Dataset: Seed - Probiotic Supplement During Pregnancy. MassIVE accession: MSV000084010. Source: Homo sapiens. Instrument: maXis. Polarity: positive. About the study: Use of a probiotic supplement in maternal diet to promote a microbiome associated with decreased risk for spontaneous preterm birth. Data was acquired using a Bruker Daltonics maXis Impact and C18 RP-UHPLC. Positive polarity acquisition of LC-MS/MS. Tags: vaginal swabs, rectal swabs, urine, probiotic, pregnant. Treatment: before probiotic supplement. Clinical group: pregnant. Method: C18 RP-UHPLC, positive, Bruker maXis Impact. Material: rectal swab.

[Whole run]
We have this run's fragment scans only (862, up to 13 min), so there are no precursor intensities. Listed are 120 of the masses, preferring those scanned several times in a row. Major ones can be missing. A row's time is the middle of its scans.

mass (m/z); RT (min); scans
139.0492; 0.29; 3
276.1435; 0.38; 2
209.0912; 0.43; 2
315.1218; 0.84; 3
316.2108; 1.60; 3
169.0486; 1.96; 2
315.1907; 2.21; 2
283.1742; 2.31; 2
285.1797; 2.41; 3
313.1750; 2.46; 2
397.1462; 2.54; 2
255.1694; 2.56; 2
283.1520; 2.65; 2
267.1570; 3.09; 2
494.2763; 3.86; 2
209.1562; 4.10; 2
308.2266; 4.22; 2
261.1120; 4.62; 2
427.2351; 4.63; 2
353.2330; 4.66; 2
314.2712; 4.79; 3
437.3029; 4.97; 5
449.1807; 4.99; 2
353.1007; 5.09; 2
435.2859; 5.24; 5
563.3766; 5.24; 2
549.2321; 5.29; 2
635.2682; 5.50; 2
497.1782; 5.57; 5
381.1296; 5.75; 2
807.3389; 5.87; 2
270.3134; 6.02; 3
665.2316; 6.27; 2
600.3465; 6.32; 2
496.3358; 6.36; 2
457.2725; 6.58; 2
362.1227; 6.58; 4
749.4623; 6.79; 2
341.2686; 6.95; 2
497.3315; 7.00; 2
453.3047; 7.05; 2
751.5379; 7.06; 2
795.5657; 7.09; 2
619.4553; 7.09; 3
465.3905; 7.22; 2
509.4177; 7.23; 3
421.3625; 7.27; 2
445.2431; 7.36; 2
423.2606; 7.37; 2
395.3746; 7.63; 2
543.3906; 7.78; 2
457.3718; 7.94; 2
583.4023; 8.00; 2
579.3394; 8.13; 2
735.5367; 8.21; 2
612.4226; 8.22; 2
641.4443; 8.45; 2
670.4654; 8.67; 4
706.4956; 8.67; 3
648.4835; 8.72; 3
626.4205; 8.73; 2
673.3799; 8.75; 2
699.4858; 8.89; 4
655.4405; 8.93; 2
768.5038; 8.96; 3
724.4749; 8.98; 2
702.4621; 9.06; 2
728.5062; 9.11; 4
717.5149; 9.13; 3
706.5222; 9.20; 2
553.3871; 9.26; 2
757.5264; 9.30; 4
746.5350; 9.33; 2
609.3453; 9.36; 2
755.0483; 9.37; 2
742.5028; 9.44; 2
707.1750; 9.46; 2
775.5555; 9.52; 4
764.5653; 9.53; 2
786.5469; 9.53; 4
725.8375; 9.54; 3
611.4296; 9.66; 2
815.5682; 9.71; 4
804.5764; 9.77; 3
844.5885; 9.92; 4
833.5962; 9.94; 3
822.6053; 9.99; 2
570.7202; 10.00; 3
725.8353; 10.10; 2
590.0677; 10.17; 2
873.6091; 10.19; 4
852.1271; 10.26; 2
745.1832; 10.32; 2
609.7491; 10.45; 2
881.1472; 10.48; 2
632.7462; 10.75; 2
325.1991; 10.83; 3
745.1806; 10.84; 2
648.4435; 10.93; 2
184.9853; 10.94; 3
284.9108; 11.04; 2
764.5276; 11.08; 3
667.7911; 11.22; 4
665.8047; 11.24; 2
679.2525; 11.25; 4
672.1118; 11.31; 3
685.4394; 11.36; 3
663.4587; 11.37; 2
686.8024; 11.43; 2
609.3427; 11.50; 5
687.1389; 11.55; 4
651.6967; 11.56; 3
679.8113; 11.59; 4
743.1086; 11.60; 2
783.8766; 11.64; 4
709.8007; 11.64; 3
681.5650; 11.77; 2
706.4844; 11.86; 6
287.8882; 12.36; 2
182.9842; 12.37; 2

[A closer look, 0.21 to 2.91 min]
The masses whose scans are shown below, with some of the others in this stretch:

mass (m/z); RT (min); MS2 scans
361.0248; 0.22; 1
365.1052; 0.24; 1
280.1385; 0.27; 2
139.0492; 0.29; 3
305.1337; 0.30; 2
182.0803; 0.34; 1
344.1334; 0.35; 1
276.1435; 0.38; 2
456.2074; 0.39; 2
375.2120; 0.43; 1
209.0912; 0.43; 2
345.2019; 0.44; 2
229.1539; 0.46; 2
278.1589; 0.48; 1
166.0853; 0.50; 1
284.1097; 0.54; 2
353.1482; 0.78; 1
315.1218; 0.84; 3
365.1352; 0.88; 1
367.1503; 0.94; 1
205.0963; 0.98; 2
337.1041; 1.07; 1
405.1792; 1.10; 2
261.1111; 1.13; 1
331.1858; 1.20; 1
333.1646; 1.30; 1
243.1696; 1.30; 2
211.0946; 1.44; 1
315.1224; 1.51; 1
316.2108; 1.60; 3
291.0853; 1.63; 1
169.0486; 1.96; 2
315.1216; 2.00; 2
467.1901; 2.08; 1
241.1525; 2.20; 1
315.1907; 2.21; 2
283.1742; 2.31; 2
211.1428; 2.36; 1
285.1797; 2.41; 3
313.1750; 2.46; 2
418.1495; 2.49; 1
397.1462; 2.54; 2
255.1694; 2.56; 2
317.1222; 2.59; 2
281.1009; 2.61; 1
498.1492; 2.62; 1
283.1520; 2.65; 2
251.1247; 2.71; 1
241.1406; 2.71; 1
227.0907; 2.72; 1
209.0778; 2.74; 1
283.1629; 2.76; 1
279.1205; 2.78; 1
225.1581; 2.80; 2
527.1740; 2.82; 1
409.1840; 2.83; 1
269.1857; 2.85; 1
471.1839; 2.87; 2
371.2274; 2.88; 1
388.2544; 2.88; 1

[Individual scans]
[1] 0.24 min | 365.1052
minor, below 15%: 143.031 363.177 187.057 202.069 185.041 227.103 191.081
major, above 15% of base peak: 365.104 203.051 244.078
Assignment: Precursor loses C6H10O5 to 203.051, C6H12O6 to 185.041. Best ion formula, uncertain: C13H18N4NaO7+.

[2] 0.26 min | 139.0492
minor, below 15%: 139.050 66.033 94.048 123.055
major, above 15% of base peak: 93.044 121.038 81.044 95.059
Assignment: Losses: H2O (water) to 121.038, CH2O2 (formic acid (or H2O + CO)) to 93.044. [M+H]+ of Urocanic acid (C6H6N2O2); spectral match. O=C(O)C=Cc1c[nH]cn1. Compound class: Organoheterocyclic compounds / Azoles.

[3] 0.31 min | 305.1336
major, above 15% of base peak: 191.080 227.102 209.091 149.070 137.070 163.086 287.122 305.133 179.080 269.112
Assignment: Peaks explained: 227.102 C10H15N2O4+, 191.080 C10H11N2O2+. Tentative: Deoxyfructosazine (C12H20N2O7, [M+H]+), OCC(O)C(O)Cc1cnc(C(O)C(O)C(O)CO)cn1, or a close isomer. Class: Diazines.

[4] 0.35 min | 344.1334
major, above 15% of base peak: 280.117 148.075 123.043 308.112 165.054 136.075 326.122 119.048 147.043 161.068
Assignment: Precursor loses H2O to 326.122, 2 H2O to 308.112, CH2O2 + H2O to 280.117. Fragment formulas: 280.117 C14H18NO5+, 148.075 C9H10NO+. Likely N-Fructosyl tyrosine, O=C(O)C(Cc1ccc(O)cc1)NCC1(O)OC(CO)C(O)C1O or a close isomer (C15H21NO8, [M+H]+). Class: Carboxylic acids and derivatives.
Candidates for C15H21NO8 [M+H]+, with the chance of each: N-(1-deoxy-fructopyranos-1-yl)-tyrosine betaine, O=C(O)C(Cc1ccc(O)cc1)NCC1(O)OCC(O)C(O)C1O (0.16); N-Fructosyl tyrosine, O=C(O)C(Cc1ccc(O)cc1)NCC1(O)OC(CO)C(O)C1O (0.16); O=C(O)C(Cc1ccc(O)cc1)NCC(=O)C(O)C(O)C(O)CO (0.04); not listed (0.64)

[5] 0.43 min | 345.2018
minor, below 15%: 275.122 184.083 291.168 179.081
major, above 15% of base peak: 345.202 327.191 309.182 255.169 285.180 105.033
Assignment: Precursor loses H2O to 327.191, 2 H2O to 309.182, 3 H2O to 291.168, C2H4O2 to 285.180. Peaks explained: 327.191 C16H27N2O5+, 255.169 C13H23N2O3+. Best ion formula, uncertain: C16H29N2O6+.

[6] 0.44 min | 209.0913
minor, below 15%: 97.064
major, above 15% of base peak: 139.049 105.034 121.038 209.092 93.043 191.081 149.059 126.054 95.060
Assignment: Assigned product ions: 191.081 C10H11N2O2+, 149.059 C9H9O2+, 139.049 C6H7N2O2+, 121.038 C6H5N2O+, 105.034 C7H5O+, 93.043 C5H5N2+. Likely formula C10H12N2O3 ([M+H]+, ion C10H13N2O3+).
Candidates for C10H12N2O3 [M+H]+, with the chance of each: O=C(C=Cc1c[nH]cn1)OCC=CCO (in silico) (0.22); not listed (0.78)

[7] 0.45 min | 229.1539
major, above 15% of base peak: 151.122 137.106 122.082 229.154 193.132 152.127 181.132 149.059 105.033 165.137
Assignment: Assigned product ions: 151.122 C9H15N2+, 137.106 C8H13N2+. Likely formula C11H20N2O3 ([M+H]+, ion C11H21N2O3+).

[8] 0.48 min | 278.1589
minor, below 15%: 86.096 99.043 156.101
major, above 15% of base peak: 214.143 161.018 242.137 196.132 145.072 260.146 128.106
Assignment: Precursor loses H2O to 260.146, 2 H2O to 242.137, CH2O2 + H2O to 214.143. Fragments: 260.146 C12H22NO5+, 242.137 C12H20NO4+, 214.143 C11H20NO3+, 196.132 C11H18NO2+, 128.106 C7H14NO+, 86.096 C5H12N+. Likely formula C12H23NO6 ([M+H]+, ion C12H24NO6+).
Candidates, with the chance of each: beta-anthropyranose, COC1C(O)OC(C)C(NC(=O)CC(C)(C)O)C1O as [M+H]+ (0.13); CC(C)CC(NCC(O)C(O)C(O)C(O)CO)C(=O)O as [M+H-H2O]+ (in silico) (0.04); not listed (0.83)

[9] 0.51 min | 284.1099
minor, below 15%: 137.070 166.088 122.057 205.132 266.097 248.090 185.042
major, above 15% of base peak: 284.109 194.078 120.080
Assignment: Precursor loses H2O to 266.097, 2 H2O to 248.090, C6H10O5 to 122.057. Best ion formula, uncertain: C11H19NNaO6+. This ion alone may not settle the call.

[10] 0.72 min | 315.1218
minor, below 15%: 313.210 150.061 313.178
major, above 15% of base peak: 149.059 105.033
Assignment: [M+H]+ of C18H18O5, probably Diethylene glycol dibenzoate, O=C(OCCOCCOC(=O)c1ccccc1)c1ccccc1. A better scan would help confirm this.
Candidates for C18H18O5 [M+H]+, with the chance of each: Diethylene glycol dibenzoate, O=C(OCCOCCOC(=O)c1ccccc1)c1ccccc1 (0.82); not listed (0.18)

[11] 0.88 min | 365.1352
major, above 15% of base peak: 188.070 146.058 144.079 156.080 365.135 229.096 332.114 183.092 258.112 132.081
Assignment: Fragments with one fitting formula: 156.080 C11H10N+. Candidate ion formulas, none certain: C14H25N2O7S+, score 0.14. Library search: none.

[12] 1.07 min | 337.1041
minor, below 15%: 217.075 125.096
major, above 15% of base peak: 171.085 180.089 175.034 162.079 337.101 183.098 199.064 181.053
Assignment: Best ion formula, uncertain: C18H18NaO5+. This ion alone may not settle the call. Much of the strong signal is not assigned to this ion.

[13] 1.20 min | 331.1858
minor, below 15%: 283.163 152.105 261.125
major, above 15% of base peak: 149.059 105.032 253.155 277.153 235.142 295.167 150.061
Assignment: Precursor loses 3 H2O to 277.153. Candidate ion formulas, none certain: C15H27N2O6+, score 0.08. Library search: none.

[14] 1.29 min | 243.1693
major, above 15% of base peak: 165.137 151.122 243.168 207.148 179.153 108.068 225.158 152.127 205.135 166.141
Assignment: Assigned ions: 207.148 C12H19N2O+, 179.153 C11H19N2+, 165.137 C10H17N2+, 151.122 C9H15N2+. Likely formula C12H22N2O3 ([M+H]+, ion C12H23N2O3+).

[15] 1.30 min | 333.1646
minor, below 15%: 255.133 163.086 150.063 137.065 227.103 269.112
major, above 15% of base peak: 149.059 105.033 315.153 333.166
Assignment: Precursor loses H2O to 315.153. Formula: undetermined. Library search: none.

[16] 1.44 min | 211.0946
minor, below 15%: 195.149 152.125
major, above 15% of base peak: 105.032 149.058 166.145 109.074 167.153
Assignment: Assigned ions: 149.058 C9H9O2+, 105.032 C7H5O+. [M+H]+ of C11H14O4; best candidate, uncertain: 2-(2-Hydroxyethoxy)ethyl benzoate, O=C(OCCOCCO)c1ccccc1. Class: Benzene and substituted derivatives.
Candidates for C11H14O4 [M+H]+, with the chance of each: 2-(2-Hydroxyethoxy)ethyl benzoate, O=C(OCCOCCO)c1ccccc1 (0.53); not listed (0.47)

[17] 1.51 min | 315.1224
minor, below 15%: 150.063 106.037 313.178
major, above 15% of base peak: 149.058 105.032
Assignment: Assigned ions: 149.058 C9H9O2+, 105.032 C7H5O+. [M+H]+ of C18H18O5; best candidate, uncertain: Diethylene glycol dibenzoate, O=C(OCCOCCOC(=O)c1ccccc1)c1ccccc1.
Candidates for C18H18O5 [M+H]+, with the chance of each: Diethylene glycol dibenzoate, O=C(OCCOCCOC(=O)c1ccccc1)c1ccccc1 (0.69); not listed (0.31)

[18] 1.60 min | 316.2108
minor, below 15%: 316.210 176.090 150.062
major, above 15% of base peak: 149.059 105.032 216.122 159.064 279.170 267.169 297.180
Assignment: [M+H]+ of C16H29NO5; best candidate, uncertain: COC(=O)CCC(=O)OCCN1C(C)(C)CC(O)CC1(C)C. A better scan would help confirm this.
Candidates for C16H29NO5 [M+H]+, with the chance of each: COC(=O)CCC(=O)OCCN1C(C)(C)CC(O)CC1(C)C (0.54); C=C(CC(=O)OC)OOCCN1C(C)(C)CC(O)CC1(C)C (0.05); COC(=O)CCC(=O)OCCN1C(C)(C)CCC(O)C1(C)C (0.03); not listed (0.38)

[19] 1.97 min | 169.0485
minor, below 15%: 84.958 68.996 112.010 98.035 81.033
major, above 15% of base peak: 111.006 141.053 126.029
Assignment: Precursor loses CO to 141.053. Fragment formulas: 141.053 C7H9O3+, 111.006 C5H3O3+, 81.033 C5H5O+, 68.996 C3HO2+. [M+H]+ of C8H8O4; best candidate, uncertain: 2,6-Dimethoxyquinone, COC1=CC(=O)C=C(OC)C1=O. Class: Organooxygen compounds.
Candidates for C8H8O4 [M+H]+, with the chance of each: 2,6-Dimethoxyquinone, COC1=CC(=O)C=C(OC)C1=O (0.60); 2,5-Dimethoxy-1,4-benzoquinone, COC1=CC(=O)C(OC)=CC1=O (0.14); 4,5-dimethoxycyclohexa-3,5-diene-1,2-dione, COC1=CC(=O)C(=O)C=C1OC (0.05); 3,5-dimethoxycyclohexa-3,5-diene-1,2-dione, COC1=CC(=O)C(=O)C(OC)=C1 (0.04); not listed (0.17)

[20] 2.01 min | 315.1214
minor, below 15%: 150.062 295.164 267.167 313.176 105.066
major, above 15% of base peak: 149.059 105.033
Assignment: [M+H]+ of C18H18O5, probably Diethylene glycol dibenzoate, O=C(OCCOCCOC(=O)c1ccccc1)c1ccccc1. A better scan would help confirm this.
Candidates for C18H18O5 [M+H]+, with the chance of each: Diethylene glycol dibenzoate, O=C(OCCOCCOC(=O)c1ccccc1)c1ccccc1 (0.83); not listed (0.17)

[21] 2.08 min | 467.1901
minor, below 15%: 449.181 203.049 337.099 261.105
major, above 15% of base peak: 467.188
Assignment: Precursor loses H2O to 449.181. Likely formula C21H32O10 ([M+Na]+, ion C21H32NaO10+). A better scan would help confirm this.

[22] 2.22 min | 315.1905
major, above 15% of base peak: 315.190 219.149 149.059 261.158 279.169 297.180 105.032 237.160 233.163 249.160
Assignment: Precursor loses H2O to 297.180, 2 H2O to 279.169, 3 H2O to 261.158. Likely formula C15H26N2O5 ([M+H]+, ion C15H27N2O5+). A better scan would help confirm this.

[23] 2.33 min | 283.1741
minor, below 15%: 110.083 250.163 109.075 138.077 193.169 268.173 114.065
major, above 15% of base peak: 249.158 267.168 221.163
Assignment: Best ion formula, uncertain: C12H27O7+. This ion alone may not settle the call. Much of the strong signal is not assigned to this ion.

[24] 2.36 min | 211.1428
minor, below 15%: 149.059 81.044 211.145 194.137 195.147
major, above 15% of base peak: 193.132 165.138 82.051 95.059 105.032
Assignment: Assigned product ions: 193.132 C11H17N2O+, 165.138 C10H17N2+, 105.032 C7H5O+, 95.059 C5H7N2+, 81.044 C4H5N2+. Likely formula C11H18N2O2 ([M+H]+, ion C11H19N2O2+). Class: Fatty Acyls.
Candidates for C11H18N2O2 [M+H]+, with the chance of each: 8-(1H-imidazol-5-yl)octanoic acid, O=C(O)CCCCCCCc1cnc[nH]1 (0.44); not listed (0.56)

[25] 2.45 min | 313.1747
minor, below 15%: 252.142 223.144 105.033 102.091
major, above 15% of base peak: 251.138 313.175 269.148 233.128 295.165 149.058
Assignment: Precursor loses H2O to 295.165. Best ion formula, uncertain: C15H25N2O5+. A better scan would help confirm this.

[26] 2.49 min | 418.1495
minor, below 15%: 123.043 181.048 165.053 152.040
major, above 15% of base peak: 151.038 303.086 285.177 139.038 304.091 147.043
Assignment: Fragment formulas: 303.086 C16H15O6+, 151.038 C8H7O3+, 147.043 C9H7O2+, 139.038 C7H7O3+. Composition C21H24NO8+; not identified further. Class: Flavonoids.

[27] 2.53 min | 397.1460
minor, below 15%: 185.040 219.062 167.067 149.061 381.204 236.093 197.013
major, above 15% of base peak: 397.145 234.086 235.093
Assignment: Precursor loses C6H10O5 to 235.093. Assigned product ions: 219.062 C10H12NaO4+, 185.040 C6H10NaO5+. Tentatively Dihydrosyringin, COc1cc(CCCO)cc(OC)c1OC1OC(CO)C(O)C(O)C1O or a related isomer (C17H26O9, [M+Na]+). Class: Organooxygen compounds.

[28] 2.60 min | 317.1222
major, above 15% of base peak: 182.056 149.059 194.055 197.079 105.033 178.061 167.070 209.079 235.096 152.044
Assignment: Likely formula C14H20O8 ([M+H]+, ion C14H21O8+). A better scan would help confirm this.

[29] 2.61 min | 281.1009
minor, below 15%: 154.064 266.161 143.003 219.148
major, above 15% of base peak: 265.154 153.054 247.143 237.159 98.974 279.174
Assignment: Formula: undetermined. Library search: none.

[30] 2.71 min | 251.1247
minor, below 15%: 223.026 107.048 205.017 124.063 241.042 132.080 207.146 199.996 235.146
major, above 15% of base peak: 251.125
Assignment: Composition C12H20NaO4+; not identified further. This ion alone may not settle the call.

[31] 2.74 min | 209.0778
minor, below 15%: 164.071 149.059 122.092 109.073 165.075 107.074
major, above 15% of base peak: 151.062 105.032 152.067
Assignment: Fragment formulas: 149.059 C9H9O2+, 105.032 C7H5O+. Best ion formula, uncertain: C11H13O4+. Much of the strong signal is not assigned to this ion.

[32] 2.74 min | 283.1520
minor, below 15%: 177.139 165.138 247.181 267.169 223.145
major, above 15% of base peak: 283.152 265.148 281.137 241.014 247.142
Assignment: Best ion formula, uncertain: C13H24NaO5+. A better scan would help confirm this.

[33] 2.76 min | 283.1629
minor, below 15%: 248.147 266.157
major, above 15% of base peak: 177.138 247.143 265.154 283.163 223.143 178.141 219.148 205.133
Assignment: Peaks explained: 265.154 C14H21N2O3+, 247.143 C14H19N2O2+, 223.143 C12H19N2O2+, 219.148 C13H19N2O+, 205.133 C12H17N2O+, 177.138 C11H17N2+. Level 4: C14H22N2O4 | [M+H]+.

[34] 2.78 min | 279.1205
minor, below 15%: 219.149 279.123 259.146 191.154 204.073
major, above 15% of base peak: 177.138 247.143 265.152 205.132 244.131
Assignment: Best ion formula, uncertain: C13H20NaO5+. This ion alone may not settle the call. Much of the strong signal is not assigned to this ion.

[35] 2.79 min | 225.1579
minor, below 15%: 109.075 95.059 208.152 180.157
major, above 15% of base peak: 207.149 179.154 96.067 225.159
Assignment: Fragments: 207.149 C12H19N2O+, 179.154 C11H19N2+, 109.075 C6H9N2+, 95.059 C5H7N2+. [M+H]+ of C12H20N2O2; best candidate, uncertain: 8-(1-methylimidazol-2-yl)octanoic acid, Cn1ccnc1CCCCCCCC(=O)O. Class: Fatty Acyls.
Candidates for C12H20N2O2 [M+H]+, with the chance of each: 8-(1-methylimidazol-2-yl)octanoic acid, Cn1ccnc1CCCCCCCC(=O)O (0.50); not listed (0.50)

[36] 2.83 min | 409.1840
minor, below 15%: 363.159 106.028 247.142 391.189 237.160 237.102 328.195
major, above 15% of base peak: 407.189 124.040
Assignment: Best ion formula, uncertain: C19H30NaO8+. A better scan would help confirm this. Much of the strong signal is not assigned to this ion.

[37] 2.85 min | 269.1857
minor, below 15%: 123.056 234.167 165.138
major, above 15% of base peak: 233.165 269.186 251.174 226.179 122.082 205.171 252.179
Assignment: Precursor loses H2O to 251.174, 2 H2O to 233.165, HNCO to 226.179, CH2O2 + H2O to 205.171. Best ion formula, uncertain: C14H25N2O3+.

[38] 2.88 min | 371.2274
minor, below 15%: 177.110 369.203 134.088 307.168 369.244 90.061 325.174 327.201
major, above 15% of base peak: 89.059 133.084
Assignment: [M+H]+ of C16H34O9, probably Octaethylene glycol, OCCOCCOCCOCCOCCOCCOCCOCCO.
Candidates for C16H34O9 [M+H]+, with the chance of each: Octaethylene glycol, OCCOCCOCCOCCOCCOCCOCCOCCO (0.86); not listed (0.14)

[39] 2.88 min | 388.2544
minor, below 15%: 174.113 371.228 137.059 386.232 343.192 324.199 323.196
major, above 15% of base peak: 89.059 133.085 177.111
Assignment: Appears at about the same time as scan 38, and the two masses fit one molecule, C16H34O9, as [M+H]+ there and [M+NH4]+ here. Peaks explained: 133.085 C6H13O3+, 89.059 C4H9O2+. [M+NH4]+ of C16H34O9, probably Octaethylene glycol, OCCOCCOCCOCCOCCOCCOCCOCCO. Class: Organooxygen compounds.
Candidates for C16H34O9 [M+NH4]+, with the chance of each: Octaethylene glycol, OCCOCCOCCOCCOCCOCCOCCOCCO (0.87); not listed (0.13)

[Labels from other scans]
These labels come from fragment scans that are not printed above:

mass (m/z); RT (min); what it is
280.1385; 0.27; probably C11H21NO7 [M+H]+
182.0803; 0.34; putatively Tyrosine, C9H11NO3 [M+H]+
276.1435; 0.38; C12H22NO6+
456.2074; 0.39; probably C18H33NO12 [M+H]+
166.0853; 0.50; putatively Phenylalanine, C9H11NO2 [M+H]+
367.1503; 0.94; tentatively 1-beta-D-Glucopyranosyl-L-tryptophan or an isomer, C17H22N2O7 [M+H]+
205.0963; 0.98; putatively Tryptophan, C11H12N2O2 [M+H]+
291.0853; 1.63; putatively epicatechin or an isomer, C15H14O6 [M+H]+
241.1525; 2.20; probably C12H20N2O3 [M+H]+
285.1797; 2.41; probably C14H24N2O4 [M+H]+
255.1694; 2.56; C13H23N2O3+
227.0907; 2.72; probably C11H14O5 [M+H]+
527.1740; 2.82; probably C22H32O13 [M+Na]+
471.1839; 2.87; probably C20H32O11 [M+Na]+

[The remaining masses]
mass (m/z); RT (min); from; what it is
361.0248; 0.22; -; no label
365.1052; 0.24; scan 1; tentatively C13H18N4NaO7+
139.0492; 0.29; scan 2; putatively Urocanic acid, C6H6N2O2 [M+H]+
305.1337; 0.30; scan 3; tentatively Deoxyfructosazine or an isomer, C12H20N2O7 [M+H]+
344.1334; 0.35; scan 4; likely N-Fructosyl tyrosine or an isomer, C15H21NO8 [M+H]+
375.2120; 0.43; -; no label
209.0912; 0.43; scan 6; probably C10H12N2O3 [M+H]+
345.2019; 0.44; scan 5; tentatively C16H29N2O6+
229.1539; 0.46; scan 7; probably C11H20N2O3 [M+H]+
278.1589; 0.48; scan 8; probably C12H23NO6 [M+H]+
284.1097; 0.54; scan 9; tentatively C11H19NNaO6+
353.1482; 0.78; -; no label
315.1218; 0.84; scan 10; likely Diethylene glycol dibenzoate, C18H18O5 [M+H]+, usually a lab contaminant
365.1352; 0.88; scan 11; no label
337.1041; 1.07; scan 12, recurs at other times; tentatively C18H18NaO5+ (the spectrum may be mixed) (perhaps background, or a peak's tail)
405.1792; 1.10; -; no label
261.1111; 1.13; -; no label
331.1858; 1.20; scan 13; no label
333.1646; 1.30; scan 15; no label
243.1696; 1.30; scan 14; probably C12H22N2O3 [M+H]+
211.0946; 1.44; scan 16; tentatively 2-(2-Hydroxyethoxy)ethyl benzoate, C11H14O4 [M+H]+, usually a lab contaminant
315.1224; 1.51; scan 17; tentatively Diethylene glycol dibenzoate, C18H18O5 [M+H]+, usually a lab contaminant
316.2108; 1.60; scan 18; tentatively COC(=O)CCC(=O)OCCN1C(C)(C)CC(O)CC1(C)C, C16H29NO5 [M+H]+, usually a lab contaminant
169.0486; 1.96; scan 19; tentatively 2,6-Dimethoxyquinone, C8H8O4 [M+H]+
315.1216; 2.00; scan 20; likely Diethylene glycol dibenzoate, C18H18O5 [M+H]+, usually a lab contaminant
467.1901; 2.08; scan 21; probably C21H32O10 [M+Na]+
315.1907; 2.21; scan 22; probably C15H26N2O5 [M+H]+
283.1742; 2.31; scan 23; tentatively C12H27O7+ (the spectrum may be mixed)
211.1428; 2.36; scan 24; probably C11H18N2O2 [M+H]+
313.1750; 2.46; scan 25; tentatively C15H25N2O5+
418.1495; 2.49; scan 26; C21H24NO8+
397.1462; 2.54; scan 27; tentatively Dihydrosyringin or an isomer, C17H26O9 [M+Na]+
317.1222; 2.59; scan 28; probably C14H20O8 [M+H]+
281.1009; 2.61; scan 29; no label
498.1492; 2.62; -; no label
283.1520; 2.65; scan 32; tentatively C13H24NaO5+
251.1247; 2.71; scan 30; probably C12H20NaO4+
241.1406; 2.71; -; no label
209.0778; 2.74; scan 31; tentatively C11H13O4+ (the spectrum may be mixed)
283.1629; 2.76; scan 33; probably C14H22N2O4 [M+H]+
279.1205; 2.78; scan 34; tentatively C13H20NaO5+ (the spectrum may be mixed)
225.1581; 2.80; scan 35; tentatively 8-(1-methylimidazol-2-yl)octanoic acid, C12H20N2O2 [M+H]+
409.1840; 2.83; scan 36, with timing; tentatively C19H30NaO8+ (the spectrum may be mixed), though it may just be [M+K]+ of the molecule that gives 371.2274 (likely Octaethylene glycol), usually a lab contaminant
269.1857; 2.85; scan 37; tentatively C14H25N2O3+
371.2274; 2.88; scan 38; likely Octaethylene glycol, C16H34O9 [M+H]+, usually a lab contaminant
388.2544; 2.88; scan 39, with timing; probably [M+NH4]+ of the molecule that gives 371.2274 (likely Octaethylene glycol), usually a lab contaminant

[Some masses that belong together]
- At 2.88 min, 2 masses probably come from one molecule, likely Octaethylene glycol (C16H34O9), usually a lab contaminant: 371.2274 [M+H]+ and 388.2544 [M+NH4]+.